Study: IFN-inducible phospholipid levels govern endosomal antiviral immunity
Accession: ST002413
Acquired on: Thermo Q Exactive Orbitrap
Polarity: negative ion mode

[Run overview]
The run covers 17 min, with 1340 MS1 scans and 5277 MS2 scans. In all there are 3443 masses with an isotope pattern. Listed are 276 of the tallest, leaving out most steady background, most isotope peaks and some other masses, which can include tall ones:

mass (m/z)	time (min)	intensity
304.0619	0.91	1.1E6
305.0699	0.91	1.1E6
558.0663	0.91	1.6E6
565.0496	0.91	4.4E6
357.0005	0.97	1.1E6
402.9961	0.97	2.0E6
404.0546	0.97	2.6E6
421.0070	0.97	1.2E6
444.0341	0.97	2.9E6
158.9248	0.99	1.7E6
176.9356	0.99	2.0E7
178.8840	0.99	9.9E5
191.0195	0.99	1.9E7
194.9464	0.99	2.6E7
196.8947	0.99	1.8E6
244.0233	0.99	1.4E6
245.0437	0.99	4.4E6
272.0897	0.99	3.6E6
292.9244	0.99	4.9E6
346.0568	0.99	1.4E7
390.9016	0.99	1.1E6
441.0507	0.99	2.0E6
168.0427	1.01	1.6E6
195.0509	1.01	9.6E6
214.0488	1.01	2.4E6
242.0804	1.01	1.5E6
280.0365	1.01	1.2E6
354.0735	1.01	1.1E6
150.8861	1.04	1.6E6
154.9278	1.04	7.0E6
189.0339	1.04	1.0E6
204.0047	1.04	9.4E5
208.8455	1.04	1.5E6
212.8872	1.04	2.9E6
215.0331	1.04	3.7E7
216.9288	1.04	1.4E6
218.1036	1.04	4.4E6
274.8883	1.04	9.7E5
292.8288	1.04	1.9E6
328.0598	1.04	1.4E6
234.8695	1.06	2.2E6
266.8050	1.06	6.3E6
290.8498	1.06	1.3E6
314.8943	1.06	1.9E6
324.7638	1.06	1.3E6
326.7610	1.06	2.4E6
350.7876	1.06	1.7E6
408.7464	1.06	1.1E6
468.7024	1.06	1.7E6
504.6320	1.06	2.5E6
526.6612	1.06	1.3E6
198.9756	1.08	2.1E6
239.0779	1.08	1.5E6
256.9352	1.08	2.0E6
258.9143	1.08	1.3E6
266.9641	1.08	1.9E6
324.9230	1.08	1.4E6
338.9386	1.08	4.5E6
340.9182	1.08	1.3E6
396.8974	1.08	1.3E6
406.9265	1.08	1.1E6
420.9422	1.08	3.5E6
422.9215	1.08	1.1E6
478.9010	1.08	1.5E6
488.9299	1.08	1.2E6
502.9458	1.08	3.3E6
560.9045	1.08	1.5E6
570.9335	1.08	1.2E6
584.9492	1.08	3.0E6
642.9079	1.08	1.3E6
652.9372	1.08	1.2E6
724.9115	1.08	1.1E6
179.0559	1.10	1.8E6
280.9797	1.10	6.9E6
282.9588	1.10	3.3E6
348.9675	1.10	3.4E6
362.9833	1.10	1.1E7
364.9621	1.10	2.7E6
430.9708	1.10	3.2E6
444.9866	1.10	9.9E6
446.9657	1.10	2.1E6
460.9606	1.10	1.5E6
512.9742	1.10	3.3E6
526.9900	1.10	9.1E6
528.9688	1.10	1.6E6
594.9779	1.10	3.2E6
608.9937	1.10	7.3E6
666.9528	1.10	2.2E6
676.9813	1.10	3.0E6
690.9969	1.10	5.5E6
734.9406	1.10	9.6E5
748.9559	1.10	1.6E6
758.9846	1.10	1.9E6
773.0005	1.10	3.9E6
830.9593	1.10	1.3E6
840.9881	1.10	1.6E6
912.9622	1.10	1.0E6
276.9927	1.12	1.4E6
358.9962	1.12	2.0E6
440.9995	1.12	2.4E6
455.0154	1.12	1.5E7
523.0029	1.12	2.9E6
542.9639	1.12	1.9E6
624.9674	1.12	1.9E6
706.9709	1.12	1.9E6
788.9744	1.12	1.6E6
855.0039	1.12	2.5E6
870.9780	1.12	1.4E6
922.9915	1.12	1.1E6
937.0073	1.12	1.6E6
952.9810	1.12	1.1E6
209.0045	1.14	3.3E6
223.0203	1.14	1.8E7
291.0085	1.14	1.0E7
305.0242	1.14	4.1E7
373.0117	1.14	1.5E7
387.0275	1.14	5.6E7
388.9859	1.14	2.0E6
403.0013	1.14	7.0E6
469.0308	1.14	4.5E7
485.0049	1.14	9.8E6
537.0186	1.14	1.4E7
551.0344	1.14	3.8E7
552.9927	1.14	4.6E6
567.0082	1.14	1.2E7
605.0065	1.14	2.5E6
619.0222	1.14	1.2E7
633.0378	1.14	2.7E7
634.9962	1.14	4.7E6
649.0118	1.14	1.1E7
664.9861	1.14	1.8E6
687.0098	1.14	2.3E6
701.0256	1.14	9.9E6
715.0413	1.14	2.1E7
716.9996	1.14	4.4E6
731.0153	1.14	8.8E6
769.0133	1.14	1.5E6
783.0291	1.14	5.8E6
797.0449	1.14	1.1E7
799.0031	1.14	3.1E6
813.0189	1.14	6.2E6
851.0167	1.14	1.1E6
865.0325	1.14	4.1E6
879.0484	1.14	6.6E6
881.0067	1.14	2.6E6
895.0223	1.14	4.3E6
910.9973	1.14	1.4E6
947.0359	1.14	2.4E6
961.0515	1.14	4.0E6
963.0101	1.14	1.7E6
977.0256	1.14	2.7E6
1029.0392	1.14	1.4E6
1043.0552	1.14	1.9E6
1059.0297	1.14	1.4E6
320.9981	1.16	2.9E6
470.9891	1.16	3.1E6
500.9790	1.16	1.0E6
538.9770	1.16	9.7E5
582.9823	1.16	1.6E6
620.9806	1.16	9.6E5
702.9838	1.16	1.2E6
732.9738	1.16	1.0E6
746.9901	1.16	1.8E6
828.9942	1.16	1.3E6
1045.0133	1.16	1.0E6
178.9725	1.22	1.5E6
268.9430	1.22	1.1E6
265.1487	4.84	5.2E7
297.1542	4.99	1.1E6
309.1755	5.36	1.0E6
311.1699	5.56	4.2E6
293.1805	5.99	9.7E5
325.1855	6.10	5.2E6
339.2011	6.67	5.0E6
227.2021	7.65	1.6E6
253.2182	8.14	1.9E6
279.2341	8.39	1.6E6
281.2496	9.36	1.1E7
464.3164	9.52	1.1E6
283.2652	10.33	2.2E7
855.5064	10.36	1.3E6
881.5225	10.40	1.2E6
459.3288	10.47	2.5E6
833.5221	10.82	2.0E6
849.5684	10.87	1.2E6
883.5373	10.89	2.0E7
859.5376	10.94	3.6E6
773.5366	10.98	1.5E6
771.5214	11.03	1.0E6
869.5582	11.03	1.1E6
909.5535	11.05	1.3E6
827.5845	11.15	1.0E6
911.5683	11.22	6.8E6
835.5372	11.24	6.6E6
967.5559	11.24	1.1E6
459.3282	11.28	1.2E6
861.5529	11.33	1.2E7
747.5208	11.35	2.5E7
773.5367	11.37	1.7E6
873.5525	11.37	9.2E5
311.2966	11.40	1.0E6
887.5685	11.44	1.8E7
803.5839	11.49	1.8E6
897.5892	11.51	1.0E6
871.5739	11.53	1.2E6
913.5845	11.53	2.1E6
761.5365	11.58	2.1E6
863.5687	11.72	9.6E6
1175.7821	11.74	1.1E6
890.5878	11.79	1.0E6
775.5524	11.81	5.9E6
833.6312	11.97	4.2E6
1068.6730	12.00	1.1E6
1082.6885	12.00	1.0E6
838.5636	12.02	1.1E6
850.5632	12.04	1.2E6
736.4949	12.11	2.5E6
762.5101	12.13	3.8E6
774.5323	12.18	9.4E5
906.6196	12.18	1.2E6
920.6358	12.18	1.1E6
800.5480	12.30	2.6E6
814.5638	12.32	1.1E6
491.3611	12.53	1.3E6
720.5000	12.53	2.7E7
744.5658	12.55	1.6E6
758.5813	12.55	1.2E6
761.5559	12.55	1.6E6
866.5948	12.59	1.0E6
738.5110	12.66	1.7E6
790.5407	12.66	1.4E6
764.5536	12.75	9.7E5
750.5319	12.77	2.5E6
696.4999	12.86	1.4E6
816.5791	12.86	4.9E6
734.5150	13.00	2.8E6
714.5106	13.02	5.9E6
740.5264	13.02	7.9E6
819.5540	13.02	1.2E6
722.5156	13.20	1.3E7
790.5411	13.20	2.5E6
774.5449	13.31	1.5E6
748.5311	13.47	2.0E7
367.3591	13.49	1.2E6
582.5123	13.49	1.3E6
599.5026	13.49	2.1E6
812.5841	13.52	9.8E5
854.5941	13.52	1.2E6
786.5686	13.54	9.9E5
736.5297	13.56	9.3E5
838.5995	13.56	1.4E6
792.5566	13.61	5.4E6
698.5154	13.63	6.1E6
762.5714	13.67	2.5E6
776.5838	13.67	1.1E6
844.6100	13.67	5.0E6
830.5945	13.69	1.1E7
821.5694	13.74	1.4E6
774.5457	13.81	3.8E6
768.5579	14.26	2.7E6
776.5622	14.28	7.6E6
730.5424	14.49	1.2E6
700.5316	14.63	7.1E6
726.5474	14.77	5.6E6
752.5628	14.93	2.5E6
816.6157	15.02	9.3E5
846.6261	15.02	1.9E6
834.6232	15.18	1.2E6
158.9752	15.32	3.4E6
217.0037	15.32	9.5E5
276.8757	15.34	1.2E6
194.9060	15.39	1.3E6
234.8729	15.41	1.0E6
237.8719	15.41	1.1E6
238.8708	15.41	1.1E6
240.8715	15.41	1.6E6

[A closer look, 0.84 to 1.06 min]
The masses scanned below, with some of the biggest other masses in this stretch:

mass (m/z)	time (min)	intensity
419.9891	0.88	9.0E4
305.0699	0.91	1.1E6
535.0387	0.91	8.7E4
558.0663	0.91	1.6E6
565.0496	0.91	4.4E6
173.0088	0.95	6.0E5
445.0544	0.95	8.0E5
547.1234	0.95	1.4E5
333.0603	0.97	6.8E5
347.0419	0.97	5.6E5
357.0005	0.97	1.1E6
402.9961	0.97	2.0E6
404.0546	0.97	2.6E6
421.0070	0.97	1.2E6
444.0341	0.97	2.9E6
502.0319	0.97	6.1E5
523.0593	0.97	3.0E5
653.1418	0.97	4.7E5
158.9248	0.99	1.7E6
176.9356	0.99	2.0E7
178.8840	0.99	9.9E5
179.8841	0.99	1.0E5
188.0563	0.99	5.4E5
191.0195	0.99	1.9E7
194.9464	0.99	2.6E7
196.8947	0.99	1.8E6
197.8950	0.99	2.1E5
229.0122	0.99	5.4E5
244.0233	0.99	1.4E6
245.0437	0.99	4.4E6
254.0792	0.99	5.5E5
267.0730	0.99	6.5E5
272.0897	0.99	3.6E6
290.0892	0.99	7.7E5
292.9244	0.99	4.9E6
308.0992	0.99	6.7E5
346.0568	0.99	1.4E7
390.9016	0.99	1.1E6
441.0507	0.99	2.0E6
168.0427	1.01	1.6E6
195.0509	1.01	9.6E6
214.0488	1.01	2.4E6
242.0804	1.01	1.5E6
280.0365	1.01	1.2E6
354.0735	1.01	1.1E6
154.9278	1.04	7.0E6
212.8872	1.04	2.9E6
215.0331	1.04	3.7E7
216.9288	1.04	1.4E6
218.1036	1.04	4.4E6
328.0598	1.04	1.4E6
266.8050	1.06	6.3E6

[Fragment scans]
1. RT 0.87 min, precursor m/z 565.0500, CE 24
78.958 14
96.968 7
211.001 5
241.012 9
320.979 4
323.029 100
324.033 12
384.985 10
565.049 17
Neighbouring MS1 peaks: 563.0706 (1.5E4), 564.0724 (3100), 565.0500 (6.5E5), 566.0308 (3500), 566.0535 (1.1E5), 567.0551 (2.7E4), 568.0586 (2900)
[M-H]- of Uridine diphosphate glucose (C15H24N2O17P2); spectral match. O=c1[nH]c(=O)ccn1C1OC(COP(=O)(O)OP(=O)(O)OC2OC(CO)C(O)C(O)C2O)C(O)C1O Regioisomers cannot be ruled out by MS2.
Annotated peaks: 565.049: C15H23N2O17P2- precursor; 384.985: C9H11N2O11P2-; 323.029: C9H12N2O9P-; 320.979: C6H11O11P2-; 241.012: C6H10O8P-; 211.001: C5H8O7P-

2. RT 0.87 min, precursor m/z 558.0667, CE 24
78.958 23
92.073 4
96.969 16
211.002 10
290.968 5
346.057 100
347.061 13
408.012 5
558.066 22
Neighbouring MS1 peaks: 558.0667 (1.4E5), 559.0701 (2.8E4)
Level 2: Adenosine 5'-diphosphoribose | C15H23N5O14P2 | [M-H]- | Nc1ncnc2c1ncn2C1OC(COP(=O)(O)OP(=O)(O)OCC2OC(O)C(O)C2O)C(O)C1O Could also be Nc1ncnc2c1ncn2C1OC(COP(=O)(O)OP(=O)(O)OCC(O)C(O)C(O)C=O)C(O)C1O. Compound class: Purine nucleotides.
Annotated peaks: 558.066: C15H22N5O14P2- precursor; 346.057: C10H13N5O7P-; 290.968: C5H9O10P2-; 211.002: C5H8O7P-

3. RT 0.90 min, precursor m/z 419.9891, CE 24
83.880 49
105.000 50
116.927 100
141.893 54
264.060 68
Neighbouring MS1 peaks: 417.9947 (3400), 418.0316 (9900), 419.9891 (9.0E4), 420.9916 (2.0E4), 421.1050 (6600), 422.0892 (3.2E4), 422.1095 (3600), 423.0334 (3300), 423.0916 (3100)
Reads as inorganic or metal-containing ion.

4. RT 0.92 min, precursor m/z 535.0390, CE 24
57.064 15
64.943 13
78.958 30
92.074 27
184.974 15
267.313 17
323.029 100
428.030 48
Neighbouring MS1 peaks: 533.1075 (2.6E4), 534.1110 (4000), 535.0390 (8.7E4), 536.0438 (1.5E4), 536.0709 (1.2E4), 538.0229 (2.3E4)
Tentatively UDP-xylose, O=c1nc(O)ccn1C1OC(COP(=O)(O)OP(=O)(O)OC2OCC(O)C(O)C2O)C(O)C1O or a related isomer (C14H22N2O16P2, [M-H]-). Likely class: Pyrimidine nucleotides.
Annotated peaks: 428.030: C13H18O12P2-•; 323.029: C9H12N2O9P-

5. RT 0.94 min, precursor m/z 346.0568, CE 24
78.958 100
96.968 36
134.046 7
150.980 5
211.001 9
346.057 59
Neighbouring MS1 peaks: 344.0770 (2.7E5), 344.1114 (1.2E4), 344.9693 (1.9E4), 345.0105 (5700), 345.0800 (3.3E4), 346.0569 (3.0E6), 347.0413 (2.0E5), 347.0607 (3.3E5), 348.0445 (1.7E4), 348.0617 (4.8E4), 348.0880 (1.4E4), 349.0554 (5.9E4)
Composition C10H13N5O7P-; not identified further. This scan alone may not settle the call.

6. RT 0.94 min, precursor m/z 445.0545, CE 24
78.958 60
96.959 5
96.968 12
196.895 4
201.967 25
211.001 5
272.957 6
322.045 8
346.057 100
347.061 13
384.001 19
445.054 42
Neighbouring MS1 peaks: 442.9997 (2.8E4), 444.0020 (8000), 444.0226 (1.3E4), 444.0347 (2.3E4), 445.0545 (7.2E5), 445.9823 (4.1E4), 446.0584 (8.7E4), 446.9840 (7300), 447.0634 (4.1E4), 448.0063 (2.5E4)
Ion formula probably C11H19N4O11P2-. This scan alone may not settle the call.

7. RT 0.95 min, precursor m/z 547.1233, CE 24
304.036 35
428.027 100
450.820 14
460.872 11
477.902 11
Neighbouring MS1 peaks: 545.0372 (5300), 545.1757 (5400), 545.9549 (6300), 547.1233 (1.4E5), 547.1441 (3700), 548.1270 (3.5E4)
Formula candidates: C16H29N4O13P2-, score 0.38. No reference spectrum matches.

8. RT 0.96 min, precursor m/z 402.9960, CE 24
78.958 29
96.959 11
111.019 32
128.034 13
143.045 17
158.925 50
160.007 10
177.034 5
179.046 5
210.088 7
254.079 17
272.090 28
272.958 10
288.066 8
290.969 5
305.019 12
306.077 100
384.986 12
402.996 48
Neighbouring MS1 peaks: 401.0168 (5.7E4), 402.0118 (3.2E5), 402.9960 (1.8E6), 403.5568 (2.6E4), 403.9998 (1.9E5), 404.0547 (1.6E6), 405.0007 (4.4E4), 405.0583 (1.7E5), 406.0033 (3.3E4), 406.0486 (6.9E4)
Tentatively Uridine 5'-diphosphate, O=c1ccn(C2OC(COP(=O)(O)OP(=O)(O)O)C(O)C2O)c(=O)[nH]1 (C9H14N2O12P2, [M-H]-). Much of the strong signal is not assigned to this ion.

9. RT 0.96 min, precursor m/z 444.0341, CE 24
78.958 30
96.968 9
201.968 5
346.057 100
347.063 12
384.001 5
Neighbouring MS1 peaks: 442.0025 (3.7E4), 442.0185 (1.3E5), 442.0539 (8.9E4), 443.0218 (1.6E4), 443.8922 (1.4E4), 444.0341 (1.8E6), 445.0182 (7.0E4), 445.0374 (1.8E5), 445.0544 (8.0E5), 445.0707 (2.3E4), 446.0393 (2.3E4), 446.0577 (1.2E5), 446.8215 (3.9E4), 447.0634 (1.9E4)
Likely formula C10H17N5O11P2 ([M-H]-, ion C10H16N5O11P2-).
Possible structures for C10H17N5O11P2 [M-H]- (probability): Nc1ncnc2c1NC(O)N2C1OC(COP(=O)(O)OP(=O)(O)O)C(O)C1O (0.12); NC1=NC(OP(=O)(O)O)c2ncn(C3OC(COP(=O)(O)O)C(O)C3O)c2N1 (in silico) (0.09); N=C1Nc2c(ncn2C2OC(COP(=O)(O)OP(=O)(O)O)C(O)C2O)C(O)N1 (0.08); none of these (0.71)
Annotated peaks: 384.001: C9H12N3O10P2- (loss of CH4N2O); 346.057: C10H13N5O7P- (loss of H3PO4); 201.968: C2H6NO6P2-

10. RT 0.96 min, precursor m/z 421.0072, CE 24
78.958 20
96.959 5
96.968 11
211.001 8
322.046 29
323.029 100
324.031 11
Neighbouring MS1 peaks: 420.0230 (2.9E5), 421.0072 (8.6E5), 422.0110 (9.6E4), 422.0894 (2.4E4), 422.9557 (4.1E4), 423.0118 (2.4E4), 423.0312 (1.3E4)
Composition C9H15N2O13P2-; not identified further. Another ion of the same compound would help confirm this.
Annotated peaks: 323.029: C9H12N2O9P- (loss of H3PO4); 211.001: C5H8O7P-

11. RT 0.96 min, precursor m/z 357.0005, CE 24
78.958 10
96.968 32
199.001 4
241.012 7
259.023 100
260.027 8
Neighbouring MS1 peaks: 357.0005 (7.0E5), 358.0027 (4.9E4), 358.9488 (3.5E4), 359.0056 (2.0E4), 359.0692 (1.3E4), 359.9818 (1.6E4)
Composition C6H15O13P2-; not identified further. Another ion of the same compound would help confirm this.
Annotated peaks: 259.023: C6H12O9P- (loss of H3PO4); 199.001: C4H8O7P-

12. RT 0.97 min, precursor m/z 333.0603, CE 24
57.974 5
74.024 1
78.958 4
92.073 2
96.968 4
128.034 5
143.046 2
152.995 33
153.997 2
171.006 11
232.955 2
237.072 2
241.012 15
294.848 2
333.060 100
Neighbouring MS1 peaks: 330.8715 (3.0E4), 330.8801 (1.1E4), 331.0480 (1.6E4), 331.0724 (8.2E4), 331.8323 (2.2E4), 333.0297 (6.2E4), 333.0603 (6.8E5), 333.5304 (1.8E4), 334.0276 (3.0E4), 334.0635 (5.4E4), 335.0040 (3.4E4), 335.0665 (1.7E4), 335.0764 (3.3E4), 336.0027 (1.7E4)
Mass differences fit C6H10O5 to 171.006, C6H12O6 to 152.995. No confident formula. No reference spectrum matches.

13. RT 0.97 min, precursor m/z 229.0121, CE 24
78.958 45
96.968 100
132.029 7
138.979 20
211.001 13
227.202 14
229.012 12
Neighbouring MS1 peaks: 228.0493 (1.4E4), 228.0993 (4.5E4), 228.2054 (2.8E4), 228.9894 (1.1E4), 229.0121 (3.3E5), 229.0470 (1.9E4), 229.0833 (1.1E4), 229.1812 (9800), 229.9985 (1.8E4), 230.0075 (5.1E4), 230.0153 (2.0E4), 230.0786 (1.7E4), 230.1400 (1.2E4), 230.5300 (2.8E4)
Mass differences fit H2O to 211.001, C5H8O4 to 96.968. No confident formula. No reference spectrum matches.

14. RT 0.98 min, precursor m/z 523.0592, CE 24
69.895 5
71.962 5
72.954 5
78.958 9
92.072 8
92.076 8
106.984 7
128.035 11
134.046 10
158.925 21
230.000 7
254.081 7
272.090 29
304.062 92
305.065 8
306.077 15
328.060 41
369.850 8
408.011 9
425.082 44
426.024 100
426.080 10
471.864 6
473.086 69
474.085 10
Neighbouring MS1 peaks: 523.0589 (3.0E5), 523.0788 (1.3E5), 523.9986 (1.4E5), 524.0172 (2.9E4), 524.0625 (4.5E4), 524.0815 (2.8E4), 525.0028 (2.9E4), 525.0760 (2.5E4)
Mass differences fit H3PO4 to 425.082. No confident formula. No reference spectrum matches.

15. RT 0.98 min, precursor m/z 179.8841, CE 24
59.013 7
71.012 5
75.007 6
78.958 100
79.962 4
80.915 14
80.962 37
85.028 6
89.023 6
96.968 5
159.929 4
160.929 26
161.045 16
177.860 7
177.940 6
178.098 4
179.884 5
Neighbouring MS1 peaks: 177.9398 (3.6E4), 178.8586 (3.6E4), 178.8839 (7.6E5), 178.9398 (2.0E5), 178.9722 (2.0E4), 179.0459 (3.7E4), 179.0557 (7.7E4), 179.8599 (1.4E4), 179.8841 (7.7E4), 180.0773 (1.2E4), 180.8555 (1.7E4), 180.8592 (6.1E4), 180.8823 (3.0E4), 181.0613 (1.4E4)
Reads as inorganic or metal-containing ion.

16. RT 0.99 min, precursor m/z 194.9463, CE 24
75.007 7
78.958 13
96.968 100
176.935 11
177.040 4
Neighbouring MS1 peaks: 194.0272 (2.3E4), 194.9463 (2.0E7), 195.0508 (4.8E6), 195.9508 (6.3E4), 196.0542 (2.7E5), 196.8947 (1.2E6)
Likely salt cluster ion: C2H5O6PK-.

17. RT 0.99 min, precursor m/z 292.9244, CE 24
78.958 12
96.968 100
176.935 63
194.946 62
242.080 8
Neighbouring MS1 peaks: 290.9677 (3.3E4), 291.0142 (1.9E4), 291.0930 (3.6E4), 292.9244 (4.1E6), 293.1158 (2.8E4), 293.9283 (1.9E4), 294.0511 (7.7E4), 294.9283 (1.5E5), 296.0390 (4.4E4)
Reads as inorganic or metal-containing ion.

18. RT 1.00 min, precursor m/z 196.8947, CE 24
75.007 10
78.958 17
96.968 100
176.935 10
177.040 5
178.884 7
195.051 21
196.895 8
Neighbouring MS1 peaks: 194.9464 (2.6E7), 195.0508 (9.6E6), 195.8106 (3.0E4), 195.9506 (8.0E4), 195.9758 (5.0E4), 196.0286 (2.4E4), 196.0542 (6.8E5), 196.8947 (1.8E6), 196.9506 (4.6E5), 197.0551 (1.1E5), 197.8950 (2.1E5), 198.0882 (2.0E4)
Reads as inorganic or metal-containing ion.

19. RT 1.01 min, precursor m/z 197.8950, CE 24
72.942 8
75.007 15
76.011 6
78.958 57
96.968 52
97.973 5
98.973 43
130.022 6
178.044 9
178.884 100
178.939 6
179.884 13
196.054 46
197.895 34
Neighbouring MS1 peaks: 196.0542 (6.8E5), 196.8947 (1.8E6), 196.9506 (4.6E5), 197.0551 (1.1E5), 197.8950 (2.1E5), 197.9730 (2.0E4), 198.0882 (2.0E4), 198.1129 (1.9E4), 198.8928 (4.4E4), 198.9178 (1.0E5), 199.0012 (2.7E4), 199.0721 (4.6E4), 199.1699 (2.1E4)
Reads as inorganic or metal-containing ion.

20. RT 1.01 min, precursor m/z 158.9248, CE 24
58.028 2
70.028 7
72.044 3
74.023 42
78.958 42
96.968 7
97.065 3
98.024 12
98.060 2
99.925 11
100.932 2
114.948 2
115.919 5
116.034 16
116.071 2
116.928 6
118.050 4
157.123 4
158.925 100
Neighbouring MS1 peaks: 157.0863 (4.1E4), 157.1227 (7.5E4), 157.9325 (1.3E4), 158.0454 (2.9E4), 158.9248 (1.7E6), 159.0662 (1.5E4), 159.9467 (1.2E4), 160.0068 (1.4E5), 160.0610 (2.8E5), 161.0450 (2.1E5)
Possibly a dimer of the ion at 78.958. Mass differences fit HNCO to 115.919, HPO3 to 78.958. No confident formula. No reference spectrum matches.

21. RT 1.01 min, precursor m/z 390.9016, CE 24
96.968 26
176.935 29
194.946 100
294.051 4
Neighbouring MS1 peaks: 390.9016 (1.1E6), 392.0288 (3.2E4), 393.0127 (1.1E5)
Reads as inorganic or metal-containing ion.

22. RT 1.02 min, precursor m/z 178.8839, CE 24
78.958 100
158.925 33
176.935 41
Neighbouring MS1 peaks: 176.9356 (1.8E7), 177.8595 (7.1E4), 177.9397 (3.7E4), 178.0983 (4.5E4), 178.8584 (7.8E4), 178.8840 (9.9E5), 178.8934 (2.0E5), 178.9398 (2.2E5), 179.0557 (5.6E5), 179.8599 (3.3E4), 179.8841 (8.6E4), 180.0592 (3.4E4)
Reads as inorganic or metal-containing ion. The spectrum may be mixed.

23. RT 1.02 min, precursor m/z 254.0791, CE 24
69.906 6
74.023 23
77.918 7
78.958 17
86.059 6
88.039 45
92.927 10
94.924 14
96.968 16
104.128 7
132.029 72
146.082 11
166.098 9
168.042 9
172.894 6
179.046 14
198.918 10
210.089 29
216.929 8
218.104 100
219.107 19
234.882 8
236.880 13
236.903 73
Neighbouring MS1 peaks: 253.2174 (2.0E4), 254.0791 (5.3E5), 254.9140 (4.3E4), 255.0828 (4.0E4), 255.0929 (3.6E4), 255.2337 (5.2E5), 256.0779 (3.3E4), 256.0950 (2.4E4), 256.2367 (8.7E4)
Likely magnesium adduct ion: MgC12H12N3O2-.

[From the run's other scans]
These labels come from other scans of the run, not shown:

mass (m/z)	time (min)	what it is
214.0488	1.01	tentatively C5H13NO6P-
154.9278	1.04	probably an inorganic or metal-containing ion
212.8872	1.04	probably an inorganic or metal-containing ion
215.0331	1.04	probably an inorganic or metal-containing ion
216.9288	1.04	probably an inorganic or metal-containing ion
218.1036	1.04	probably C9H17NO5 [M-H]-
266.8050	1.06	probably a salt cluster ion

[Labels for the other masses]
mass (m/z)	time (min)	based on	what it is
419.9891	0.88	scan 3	probably an inorganic or metal-containing ion
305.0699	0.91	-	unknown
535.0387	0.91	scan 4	tentatively UDP-xylose or an isomer, C14H22N2O16P2 [M-H]-
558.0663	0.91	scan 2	putatively Adenosine 5'-diphosphoribose or an isomer, C15H23N5O14P2 [M-H]-
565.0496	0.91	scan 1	putatively Uridine diphosphate glucose or an isomer, C15H24N2O17P2 [M-H]-
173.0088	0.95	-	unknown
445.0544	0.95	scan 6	tentatively C11H19N4O11P2-
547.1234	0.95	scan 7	unknown
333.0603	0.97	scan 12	unknown
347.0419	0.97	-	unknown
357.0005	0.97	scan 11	probably C6H15O13P2-
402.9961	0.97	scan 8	tentatively Uridine 5'-diphosphate, C9H14N2O12P2 [M-H]- (the spectrum may be mixed)
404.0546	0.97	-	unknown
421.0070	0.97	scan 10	probably C9H15N2O13P2-
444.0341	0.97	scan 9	probably C10H17N5O11P2 [M-H]-
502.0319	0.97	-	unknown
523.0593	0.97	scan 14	unknown
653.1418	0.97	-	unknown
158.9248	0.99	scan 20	unknown
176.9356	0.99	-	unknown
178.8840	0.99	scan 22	probably an inorganic or metal-containing ion
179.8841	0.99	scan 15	probably an inorganic or metal-containing ion
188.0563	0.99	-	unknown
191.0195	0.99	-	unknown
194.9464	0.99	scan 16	probably a salt cluster ion
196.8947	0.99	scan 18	probably an inorganic or metal-containing ion
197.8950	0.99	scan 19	probably an inorganic or metal-containing ion
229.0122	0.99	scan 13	unknown
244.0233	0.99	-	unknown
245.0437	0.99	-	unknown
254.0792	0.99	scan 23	probably a magnesium adduct ion
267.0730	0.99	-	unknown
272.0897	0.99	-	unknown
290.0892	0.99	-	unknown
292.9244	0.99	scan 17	probably an inorganic or metal-containing ion
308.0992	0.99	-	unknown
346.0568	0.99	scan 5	probably C10H13N5O7P-
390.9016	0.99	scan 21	probably an inorganic or metal-containing ion
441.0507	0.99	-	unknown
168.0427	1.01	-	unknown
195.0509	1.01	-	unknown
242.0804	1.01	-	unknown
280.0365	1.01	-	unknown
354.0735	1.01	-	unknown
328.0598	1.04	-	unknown